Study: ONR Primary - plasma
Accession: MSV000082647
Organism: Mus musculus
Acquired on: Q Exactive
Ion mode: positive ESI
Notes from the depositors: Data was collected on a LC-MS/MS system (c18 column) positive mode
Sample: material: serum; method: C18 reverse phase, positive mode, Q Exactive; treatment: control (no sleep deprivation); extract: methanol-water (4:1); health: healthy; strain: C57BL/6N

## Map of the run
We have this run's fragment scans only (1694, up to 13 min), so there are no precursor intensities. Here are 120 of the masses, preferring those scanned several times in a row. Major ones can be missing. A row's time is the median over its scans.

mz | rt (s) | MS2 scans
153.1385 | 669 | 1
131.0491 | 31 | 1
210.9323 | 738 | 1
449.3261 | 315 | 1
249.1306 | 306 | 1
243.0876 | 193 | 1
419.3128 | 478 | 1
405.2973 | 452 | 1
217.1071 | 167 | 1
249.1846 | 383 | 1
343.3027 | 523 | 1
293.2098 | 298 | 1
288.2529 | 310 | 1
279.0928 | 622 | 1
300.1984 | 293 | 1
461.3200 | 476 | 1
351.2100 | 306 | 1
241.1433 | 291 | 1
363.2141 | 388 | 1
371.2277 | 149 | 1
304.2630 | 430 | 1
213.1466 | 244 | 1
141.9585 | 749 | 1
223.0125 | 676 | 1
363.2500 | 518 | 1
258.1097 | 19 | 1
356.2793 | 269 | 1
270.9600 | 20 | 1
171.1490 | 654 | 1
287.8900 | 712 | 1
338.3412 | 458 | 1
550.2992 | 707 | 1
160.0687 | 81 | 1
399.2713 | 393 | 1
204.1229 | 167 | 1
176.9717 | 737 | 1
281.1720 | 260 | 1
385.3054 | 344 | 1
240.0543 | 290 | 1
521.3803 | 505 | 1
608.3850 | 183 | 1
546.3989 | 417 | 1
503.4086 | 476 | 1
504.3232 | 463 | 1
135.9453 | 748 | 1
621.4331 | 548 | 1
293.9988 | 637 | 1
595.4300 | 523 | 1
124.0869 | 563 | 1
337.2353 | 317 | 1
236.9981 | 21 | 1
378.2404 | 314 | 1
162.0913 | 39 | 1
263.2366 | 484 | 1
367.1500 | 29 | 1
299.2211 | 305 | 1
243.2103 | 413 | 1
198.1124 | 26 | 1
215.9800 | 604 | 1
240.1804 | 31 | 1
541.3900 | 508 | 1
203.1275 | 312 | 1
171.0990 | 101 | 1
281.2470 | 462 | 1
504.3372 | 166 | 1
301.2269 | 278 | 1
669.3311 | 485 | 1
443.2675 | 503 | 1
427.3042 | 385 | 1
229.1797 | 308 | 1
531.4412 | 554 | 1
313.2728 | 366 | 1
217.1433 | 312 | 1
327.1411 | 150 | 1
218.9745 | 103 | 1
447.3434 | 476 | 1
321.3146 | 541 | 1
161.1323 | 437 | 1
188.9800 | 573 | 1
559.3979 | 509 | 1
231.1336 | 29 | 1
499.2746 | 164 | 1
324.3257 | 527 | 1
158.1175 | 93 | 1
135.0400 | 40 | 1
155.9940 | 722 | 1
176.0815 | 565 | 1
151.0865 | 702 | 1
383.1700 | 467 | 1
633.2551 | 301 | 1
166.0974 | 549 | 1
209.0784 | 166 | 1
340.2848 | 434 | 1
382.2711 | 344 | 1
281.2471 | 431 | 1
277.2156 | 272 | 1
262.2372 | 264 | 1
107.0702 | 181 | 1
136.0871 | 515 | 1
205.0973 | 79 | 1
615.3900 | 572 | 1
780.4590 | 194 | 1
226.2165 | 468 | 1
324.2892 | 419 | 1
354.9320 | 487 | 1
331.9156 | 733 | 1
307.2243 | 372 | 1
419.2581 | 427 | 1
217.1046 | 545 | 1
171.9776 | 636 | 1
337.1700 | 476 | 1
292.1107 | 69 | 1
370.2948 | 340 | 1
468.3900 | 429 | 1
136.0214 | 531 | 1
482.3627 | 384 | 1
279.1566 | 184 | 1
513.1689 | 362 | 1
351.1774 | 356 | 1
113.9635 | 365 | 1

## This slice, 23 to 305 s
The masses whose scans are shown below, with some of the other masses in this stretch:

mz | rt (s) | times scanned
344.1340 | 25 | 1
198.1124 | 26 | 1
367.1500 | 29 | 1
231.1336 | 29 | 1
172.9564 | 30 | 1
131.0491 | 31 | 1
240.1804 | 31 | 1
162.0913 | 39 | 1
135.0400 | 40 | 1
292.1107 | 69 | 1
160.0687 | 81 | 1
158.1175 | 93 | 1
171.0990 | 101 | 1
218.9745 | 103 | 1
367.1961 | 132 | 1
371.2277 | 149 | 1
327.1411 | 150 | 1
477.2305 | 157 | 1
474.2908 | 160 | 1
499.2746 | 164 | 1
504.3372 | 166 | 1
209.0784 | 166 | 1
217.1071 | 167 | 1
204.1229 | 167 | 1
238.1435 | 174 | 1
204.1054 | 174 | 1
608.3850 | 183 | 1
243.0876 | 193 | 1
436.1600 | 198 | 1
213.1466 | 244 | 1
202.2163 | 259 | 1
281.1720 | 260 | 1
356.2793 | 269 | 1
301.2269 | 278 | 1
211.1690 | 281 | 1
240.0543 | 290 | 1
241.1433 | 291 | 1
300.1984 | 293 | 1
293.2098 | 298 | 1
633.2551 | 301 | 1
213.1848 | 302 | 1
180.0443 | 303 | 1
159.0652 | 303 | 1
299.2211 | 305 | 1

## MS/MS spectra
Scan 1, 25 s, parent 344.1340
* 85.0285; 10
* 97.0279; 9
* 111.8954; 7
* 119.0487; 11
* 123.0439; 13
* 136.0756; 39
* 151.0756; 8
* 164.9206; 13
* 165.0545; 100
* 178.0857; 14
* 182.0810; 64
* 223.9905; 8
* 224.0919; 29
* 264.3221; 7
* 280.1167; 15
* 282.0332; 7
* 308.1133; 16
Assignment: Tentatively O=C(O)C(Cc1ccc(O)cc1)NC1OC(CO)C(O)C(O)C1O or a related isomer (C15H21NO8, [M+H]+). Estimated probability 0.50. Likely class: Carboxylic acids and derivatives.
Structure candidates for C15H21NO8 [M+H]+, most likely first: O=C(O)C(Cc1ccc(O)cc1)NC1OC(CO)C(O)C(O)C1O (0.38); O=C(O)C(Cc1ccc(O)cc1)NC1(CO)OC(CO)C(O)C1O (0.05); N-Fructosyl tyrosine, O=C(O)C(Cc1ccc(O)cc1)NCC1(O)OC(CO)C(O)C1O (0.04); NC(Cc1ccc(O)cc1)C(=O)OCC1OC(O)C(O)C(O)C1O (0.04); not listed (0.49)
Peak formulas, by exact mass: m/z 85.0285 C4H5O2+; m/z 97.0279 C5H5O2+; m/z 119.0487 C8H7O+; m/z 123.0439 C7H7O2+; m/z 136.0756 C8H10NO+; m/z 151.0756 C9H11O2+ loss of C6H11NO6; m/z 165.0545 C9H9O3+ loss of C6H13NO5; m/z 178.0857 C10H12NO2+ loss of C5H10O6; m/z 182.0810 C9H12NO3+ loss of C6H10O5; m/z 224.0919 C11H14NO4+ loss of C4H8O4; m/z 280.1167 C14H18NO5+ loss of CH2O2 + H2O; m/z 308.1133 C15H18NO6+ loss of 2 H2O

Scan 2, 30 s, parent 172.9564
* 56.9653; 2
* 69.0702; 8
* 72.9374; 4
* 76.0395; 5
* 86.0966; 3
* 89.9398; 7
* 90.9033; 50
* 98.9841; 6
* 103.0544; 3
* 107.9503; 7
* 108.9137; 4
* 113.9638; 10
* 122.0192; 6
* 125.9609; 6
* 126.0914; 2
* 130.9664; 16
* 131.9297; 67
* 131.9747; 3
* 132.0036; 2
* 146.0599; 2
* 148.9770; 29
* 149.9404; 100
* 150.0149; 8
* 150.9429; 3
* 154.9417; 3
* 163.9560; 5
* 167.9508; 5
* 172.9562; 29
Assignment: Reads as inorganic or metal-containing ion. Estimated probability 0.80.

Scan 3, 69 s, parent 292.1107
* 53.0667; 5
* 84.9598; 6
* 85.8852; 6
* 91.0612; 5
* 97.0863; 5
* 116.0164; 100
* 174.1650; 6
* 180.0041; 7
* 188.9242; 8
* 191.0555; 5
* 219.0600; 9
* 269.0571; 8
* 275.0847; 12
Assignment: Precursor loses NH3 to 275.0847. Formula candidates: C14H18N3O2S+, score 0.23.

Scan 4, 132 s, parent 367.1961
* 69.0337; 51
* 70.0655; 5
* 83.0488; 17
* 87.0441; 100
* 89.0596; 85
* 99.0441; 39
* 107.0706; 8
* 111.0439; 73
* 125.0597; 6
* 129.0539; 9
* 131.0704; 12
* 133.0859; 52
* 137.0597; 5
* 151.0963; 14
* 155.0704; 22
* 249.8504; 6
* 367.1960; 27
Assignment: Likely formula C16H30O9 ([M+H]+, ion C16H31O9+). Estimated probability 0.75.
Structure candidates for C16H30O9 [M+H]+, most likely first: OCCOCCOCCOC=COC=COCCOCCOCCO (0.40); OCCOCCOCCOC1COC2C(OCCOCCO)COC12 (in silico) (0.06); not listed (0.54)
Peak formulas, by exact mass: m/z 69.0337 C4H5O+; m/z 83.0488 C5H7O+; m/z 87.0441 C4H7O2+; m/z 89.0596 C4H9O2+; m/z 99.0441 C5H7O2+; m/z 107.0706 C4H11O3+; m/z 111.0439 C6H7O2+; m/z 125.0597 C7H9O2+; m/z 129.0539 C6H9O3+; m/z 131.0704 C6H11O3+; m/z 133.0859 C6H13O3+; m/z 137.0597 C8H9O2+; m/z 151.0963 C6H15O4+; m/z 155.0704 C8H11O3+; m/z 367.1960 C16H31O9+ precursor

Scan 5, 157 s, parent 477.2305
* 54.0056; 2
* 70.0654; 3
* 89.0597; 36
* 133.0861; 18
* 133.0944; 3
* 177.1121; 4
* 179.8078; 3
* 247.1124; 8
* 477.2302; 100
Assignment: Likely formula C20H38O11 ([M+Na]+, ion C20H38NaO11+). Another ion of the same compound would help confirm this. Estimated probability 0.90.
Peak formulas, by exact mass: m/z 89.0597 C4H9O2+; m/z 133.0861 C6H13O3+; m/z 177.1121 C8H17O4+; m/z 247.1124 C18H15O+; m/z 477.2302 C20H38NaO11+ precursor

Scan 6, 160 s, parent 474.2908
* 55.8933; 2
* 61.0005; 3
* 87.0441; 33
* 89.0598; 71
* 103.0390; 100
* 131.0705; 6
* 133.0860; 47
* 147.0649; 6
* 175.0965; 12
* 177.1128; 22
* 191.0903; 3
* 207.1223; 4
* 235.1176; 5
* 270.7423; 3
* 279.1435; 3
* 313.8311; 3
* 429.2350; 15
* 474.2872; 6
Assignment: Likely formula C20H40O11 ([M+NH4]+, ion C20H44NO11+). Estimated probability 0.97.
Structure candidates for C20H40O11 [M+NH4]+, most likely first: CCOC(=O)COCCOCCOCCOCCOCCOCCOCCOCCO (in silico) (0.19); not listed (0.81)
Peak formulas, by exact mass: m/z 87.0441 C4H7O2+; m/z 89.0598 C4H9O2+; m/z 103.0390 C4H7O3+; m/z 131.0705 C6H11O3+; m/z 133.0860 C6H13O3+; m/z 147.0649 C6H11O4+; m/z 175.0965 C8H15O4+; m/z 177.1128 C8H17O4+; m/z 207.1223 C9H19O5+; m/z 235.1176 C10H19O6+; m/z 474.2872 C20H44NO11+ precursor

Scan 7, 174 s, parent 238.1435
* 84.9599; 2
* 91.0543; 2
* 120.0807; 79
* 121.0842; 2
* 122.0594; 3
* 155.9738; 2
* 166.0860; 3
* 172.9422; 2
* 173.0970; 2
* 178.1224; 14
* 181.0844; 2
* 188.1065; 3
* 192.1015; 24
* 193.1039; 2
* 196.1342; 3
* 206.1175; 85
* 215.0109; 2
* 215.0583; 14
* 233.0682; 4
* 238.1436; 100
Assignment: Composition C13H20NO3+; not identified further. Estimated probability 0.99.
Peak formulas, by exact mass: m/z 120.0807 C8H10N+ loss of C5H10O3; m/z 178.1224 C11H16NO+ loss of C2H4O2; m/z 192.1015 C11H14NO2+ loss of C2H6O; m/z 206.1175 C12H16NO2+ loss of CH4O; m/z 238.1436 C13H20NO3+ precursor

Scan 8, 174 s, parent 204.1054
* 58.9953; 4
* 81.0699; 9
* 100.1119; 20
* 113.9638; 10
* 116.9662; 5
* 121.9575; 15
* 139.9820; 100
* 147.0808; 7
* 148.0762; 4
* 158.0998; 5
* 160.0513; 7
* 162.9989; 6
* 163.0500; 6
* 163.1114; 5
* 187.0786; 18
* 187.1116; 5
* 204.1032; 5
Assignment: Likely formula C9H17NO2S ([M+H]+, ion C9H18NO2S+). Some main peaks are unassigned, so the spectrum may be mixed.

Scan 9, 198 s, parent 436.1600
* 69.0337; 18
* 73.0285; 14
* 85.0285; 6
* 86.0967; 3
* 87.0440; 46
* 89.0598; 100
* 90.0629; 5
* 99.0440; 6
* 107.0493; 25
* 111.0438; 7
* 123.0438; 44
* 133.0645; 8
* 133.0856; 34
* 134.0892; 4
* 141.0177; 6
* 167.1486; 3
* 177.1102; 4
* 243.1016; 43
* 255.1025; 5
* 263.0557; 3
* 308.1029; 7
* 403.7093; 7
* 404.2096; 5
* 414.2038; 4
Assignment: Likely formula C21H22O9 ([M+NH4]+, ion C21H26NO9+). A better scan would help confirm this. Estimated probability 0.84.
Structure candidates for C21H22O9 [M+NH4]+, most likely first: Equol 7-O-glucuronide, O=C(O)C1OC(Oc2ccc3c(c2)OCC(c2ccc(O)cc2)C3)C(O)C(O)C1O (0.22); Equol 4'-O-glucuronide, O=C(O)C1OC(Oc2ccc(C3COc4cc(O)ccc4C3)cc2)C(O)C(O)C1O (0.07); not listed (0.71)
Peak formulas, by exact mass: m/z 69.0337 C4H5O+; m/z 73.0285 C3H5O2+; m/z 85.0285 C4H5O2+; m/z 87.0440 C4H7O2+; m/z 89.0598 C4H9O2+; m/z 99.0440 C5H7O2+; m/z 107.0493 C7H7O+; m/z 111.0438 C6H7O2+; m/z 123.0438 C7H7O2+; m/z 133.0645 C9H9O+; m/z 133.0856 C6H13O3+; m/z 141.0177 C6H5O4+; m/z 243.1016 C15H15O3+ loss of C6H11NO6; m/z 255.1025 C16H15O3+ loss of C5H11NO6

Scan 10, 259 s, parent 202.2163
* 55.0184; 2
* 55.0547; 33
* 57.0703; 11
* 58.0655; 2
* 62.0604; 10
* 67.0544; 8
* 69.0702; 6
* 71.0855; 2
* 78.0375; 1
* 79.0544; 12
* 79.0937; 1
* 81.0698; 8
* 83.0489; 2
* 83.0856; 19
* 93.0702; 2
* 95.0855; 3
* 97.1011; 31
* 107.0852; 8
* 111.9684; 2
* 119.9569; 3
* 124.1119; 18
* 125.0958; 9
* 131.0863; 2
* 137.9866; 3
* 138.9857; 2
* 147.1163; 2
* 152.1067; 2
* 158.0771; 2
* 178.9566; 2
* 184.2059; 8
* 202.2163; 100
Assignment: Likely formula C12H27NO ([M+H]+, ion C12H28NO+). Estimated probability 0.88.
Peak formulas, by exact mass: m/z 55.0547 C4H7+; m/z 57.0703 C4H9+ loss of C8H19NO; m/z 58.0655 C3H8N+ loss of C9H20O; m/z 62.0604 C2H8NO+ loss of C10H20; m/z 67.0544 C5H7+; m/z 69.0702 C5H9+; m/z 71.0855 C5H11+ loss of C7H17NO; m/z 81.0698 C6H9+; m/z 83.0856 C6H11+; m/z 95.0855 C7H11+; m/z 97.1011 C7H13+; m/z 184.2059 C12H26N+ loss of H2O; m/z 202.2163 C12H28NO+ precursor

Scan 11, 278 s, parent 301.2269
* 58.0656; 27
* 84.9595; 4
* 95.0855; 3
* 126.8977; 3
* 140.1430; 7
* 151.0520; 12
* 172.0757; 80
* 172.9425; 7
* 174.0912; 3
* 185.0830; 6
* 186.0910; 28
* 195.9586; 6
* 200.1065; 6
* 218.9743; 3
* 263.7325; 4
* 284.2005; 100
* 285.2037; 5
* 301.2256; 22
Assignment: Composition C19H29N2O+; not identified further. Estimated probability 0.99.
Peak formulas, by exact mass: m/z 58.0656 C3H8N+; m/z 140.1430 C9H18N+ loss of C10H11NO; m/z 172.0757 C11H10NO+ loss of C8H19N; m/z 186.0910 C12H12NO+ loss of C7H17N; m/z 200.1065 C13H14NO+ loss of C6H15N; m/z 284.2005 C19H26NO+ loss of NH3; m/z 301.2256 C19H29N2O+ precursor

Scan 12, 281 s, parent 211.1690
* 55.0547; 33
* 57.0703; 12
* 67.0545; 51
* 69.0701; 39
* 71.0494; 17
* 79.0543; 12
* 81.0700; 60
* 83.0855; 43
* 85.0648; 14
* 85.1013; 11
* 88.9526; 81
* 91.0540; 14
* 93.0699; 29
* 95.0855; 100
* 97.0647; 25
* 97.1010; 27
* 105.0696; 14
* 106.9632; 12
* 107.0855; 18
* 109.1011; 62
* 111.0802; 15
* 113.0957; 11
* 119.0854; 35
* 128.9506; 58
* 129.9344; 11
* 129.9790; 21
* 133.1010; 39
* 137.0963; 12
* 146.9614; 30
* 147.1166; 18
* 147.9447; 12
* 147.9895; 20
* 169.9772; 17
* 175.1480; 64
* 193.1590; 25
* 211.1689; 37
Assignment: Composition C13H23O2+; not identified further. Estimated probability 1.00.
Peak formulas, by exact mass: m/z 55.0547 C4H7+ loss of C9H16O2; m/z 57.0703 C4H9+ loss of C9H14O2; m/z 67.0545 C5H7+ loss of C8H16O2; m/z 69.0701 C5H9+ loss of C8H14O2; m/z 71.0494 C4H7O+ loss of C9H16O; m/z 79.0543 C6H7+ loss of C7H16O2; m/z 81.0700 C6H9+ loss of C7H14O2; m/z 83.0855 C6H11+ loss of C7H12O2; m/z 85.0648 C5H9O+ loss of C8H14O; m/z 85.1013 C6H13+ loss of C7H10O2; m/z 91.0540 C7H7+; m/z 93.0699 C7H9+ loss of C6H14O2; m/z 95.0855 C7H11+ loss of C6H12O2; m/z 97.0647 C6H9O+ loss of C7H14O; m/z 97.1010 C7H13+ loss of C6H10O2; m/z 105.0696 C8H9+; m/z 107.0855 C8H11+ loss of C5H12O2; m/z 109.1011 C8H13+ loss of C5H10O2; m/z 111.0802 C7H11O+ loss of C6H12O; m/z 113.0957 C7H13O+ loss of C6H10O; m/z 133.1010 C10H13+; m/z 137.0963 C9H13O+ loss of C4H10O; m/z 147.1166 C11H15+; m/z 175.1480 C13H19+ loss of 2 H2O; m/z 193.1590 C13H21O+ loss of H2O; m/z 211.1689 C13H23O2+ precursor

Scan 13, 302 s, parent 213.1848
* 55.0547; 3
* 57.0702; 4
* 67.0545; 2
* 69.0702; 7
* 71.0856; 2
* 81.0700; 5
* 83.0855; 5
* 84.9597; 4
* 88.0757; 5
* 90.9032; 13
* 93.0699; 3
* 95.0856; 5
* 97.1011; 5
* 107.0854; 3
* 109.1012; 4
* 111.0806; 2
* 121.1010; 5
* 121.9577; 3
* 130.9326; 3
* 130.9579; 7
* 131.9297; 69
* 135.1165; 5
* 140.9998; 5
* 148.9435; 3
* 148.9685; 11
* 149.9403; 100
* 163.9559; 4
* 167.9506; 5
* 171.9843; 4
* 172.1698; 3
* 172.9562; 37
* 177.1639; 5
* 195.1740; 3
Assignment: Reads as inorganic or metal-containing ion. Estimated probability 0.80.

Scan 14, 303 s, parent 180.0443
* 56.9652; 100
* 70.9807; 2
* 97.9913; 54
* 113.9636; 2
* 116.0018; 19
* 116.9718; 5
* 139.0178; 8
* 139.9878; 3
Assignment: Likely calcium adduct ion: CaC6H10N3O+. Estimated probability 0.94.

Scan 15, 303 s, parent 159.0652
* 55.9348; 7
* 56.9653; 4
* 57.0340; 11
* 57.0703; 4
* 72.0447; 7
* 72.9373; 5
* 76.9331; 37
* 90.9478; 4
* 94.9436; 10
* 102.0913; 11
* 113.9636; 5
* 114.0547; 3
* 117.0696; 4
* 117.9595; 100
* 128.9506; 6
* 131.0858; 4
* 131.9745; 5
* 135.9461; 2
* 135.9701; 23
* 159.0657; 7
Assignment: Ion formula probably C7H11O4+. A better scan would help confirm this. Some main peaks are unassigned, so the spectrum may be mixed.

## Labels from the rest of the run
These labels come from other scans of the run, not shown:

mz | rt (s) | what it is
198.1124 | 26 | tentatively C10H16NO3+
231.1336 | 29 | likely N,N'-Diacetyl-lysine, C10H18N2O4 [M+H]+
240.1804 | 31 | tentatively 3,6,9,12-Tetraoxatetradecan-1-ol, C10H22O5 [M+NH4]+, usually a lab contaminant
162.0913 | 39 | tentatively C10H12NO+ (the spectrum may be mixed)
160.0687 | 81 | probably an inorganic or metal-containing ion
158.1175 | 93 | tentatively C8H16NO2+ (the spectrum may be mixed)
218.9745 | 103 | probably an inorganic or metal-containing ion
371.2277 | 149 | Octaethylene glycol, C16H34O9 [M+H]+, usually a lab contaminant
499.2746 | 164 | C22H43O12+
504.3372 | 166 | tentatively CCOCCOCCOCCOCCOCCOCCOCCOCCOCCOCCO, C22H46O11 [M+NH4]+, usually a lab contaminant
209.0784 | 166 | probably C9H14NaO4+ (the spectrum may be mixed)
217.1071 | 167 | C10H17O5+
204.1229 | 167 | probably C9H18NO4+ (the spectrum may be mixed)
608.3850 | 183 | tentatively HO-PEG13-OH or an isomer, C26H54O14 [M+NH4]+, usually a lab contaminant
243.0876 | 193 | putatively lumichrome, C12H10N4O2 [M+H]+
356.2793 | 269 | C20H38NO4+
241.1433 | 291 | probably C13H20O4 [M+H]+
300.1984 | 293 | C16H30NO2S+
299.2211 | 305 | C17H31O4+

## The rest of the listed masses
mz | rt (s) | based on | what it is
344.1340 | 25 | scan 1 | tentatively O=C(O)C(Cc1ccc(O)cc1)NC1OC(CO)C(O)C(O)C1O or an isomer, C15H21NO8 [M+H]+
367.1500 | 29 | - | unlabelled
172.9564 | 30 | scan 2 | probably an inorganic or metal-containing ion
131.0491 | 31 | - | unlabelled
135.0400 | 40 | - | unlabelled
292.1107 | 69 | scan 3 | unlabelled
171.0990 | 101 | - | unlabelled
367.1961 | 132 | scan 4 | probably C16H30O9 [M+H]+
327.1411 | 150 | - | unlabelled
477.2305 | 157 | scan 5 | probably C20H38O11 [M+Na]+
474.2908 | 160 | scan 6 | probably C20H40O11 [M+NH4]+
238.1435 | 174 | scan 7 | C13H20NO3+
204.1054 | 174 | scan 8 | probably C9H17NO2S [M+H]+ (the spectrum may be mixed)
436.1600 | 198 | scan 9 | probably C21H22O9 [M+NH4]+
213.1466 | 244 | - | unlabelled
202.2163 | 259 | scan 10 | probably C12H27NO [M+H]+
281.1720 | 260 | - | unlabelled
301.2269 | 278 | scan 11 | C19H29N2O+
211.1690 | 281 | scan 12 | C13H23O2+
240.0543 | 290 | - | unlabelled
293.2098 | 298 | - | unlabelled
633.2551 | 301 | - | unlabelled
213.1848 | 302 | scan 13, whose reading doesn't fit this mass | unlabelled
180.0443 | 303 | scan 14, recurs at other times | probably a calcium adduct ion (perhaps background, or a peak's tail)
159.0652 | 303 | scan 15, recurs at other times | tentatively C7H11O4+ (the spectrum may be mixed) (perhaps background, or a peak's tail)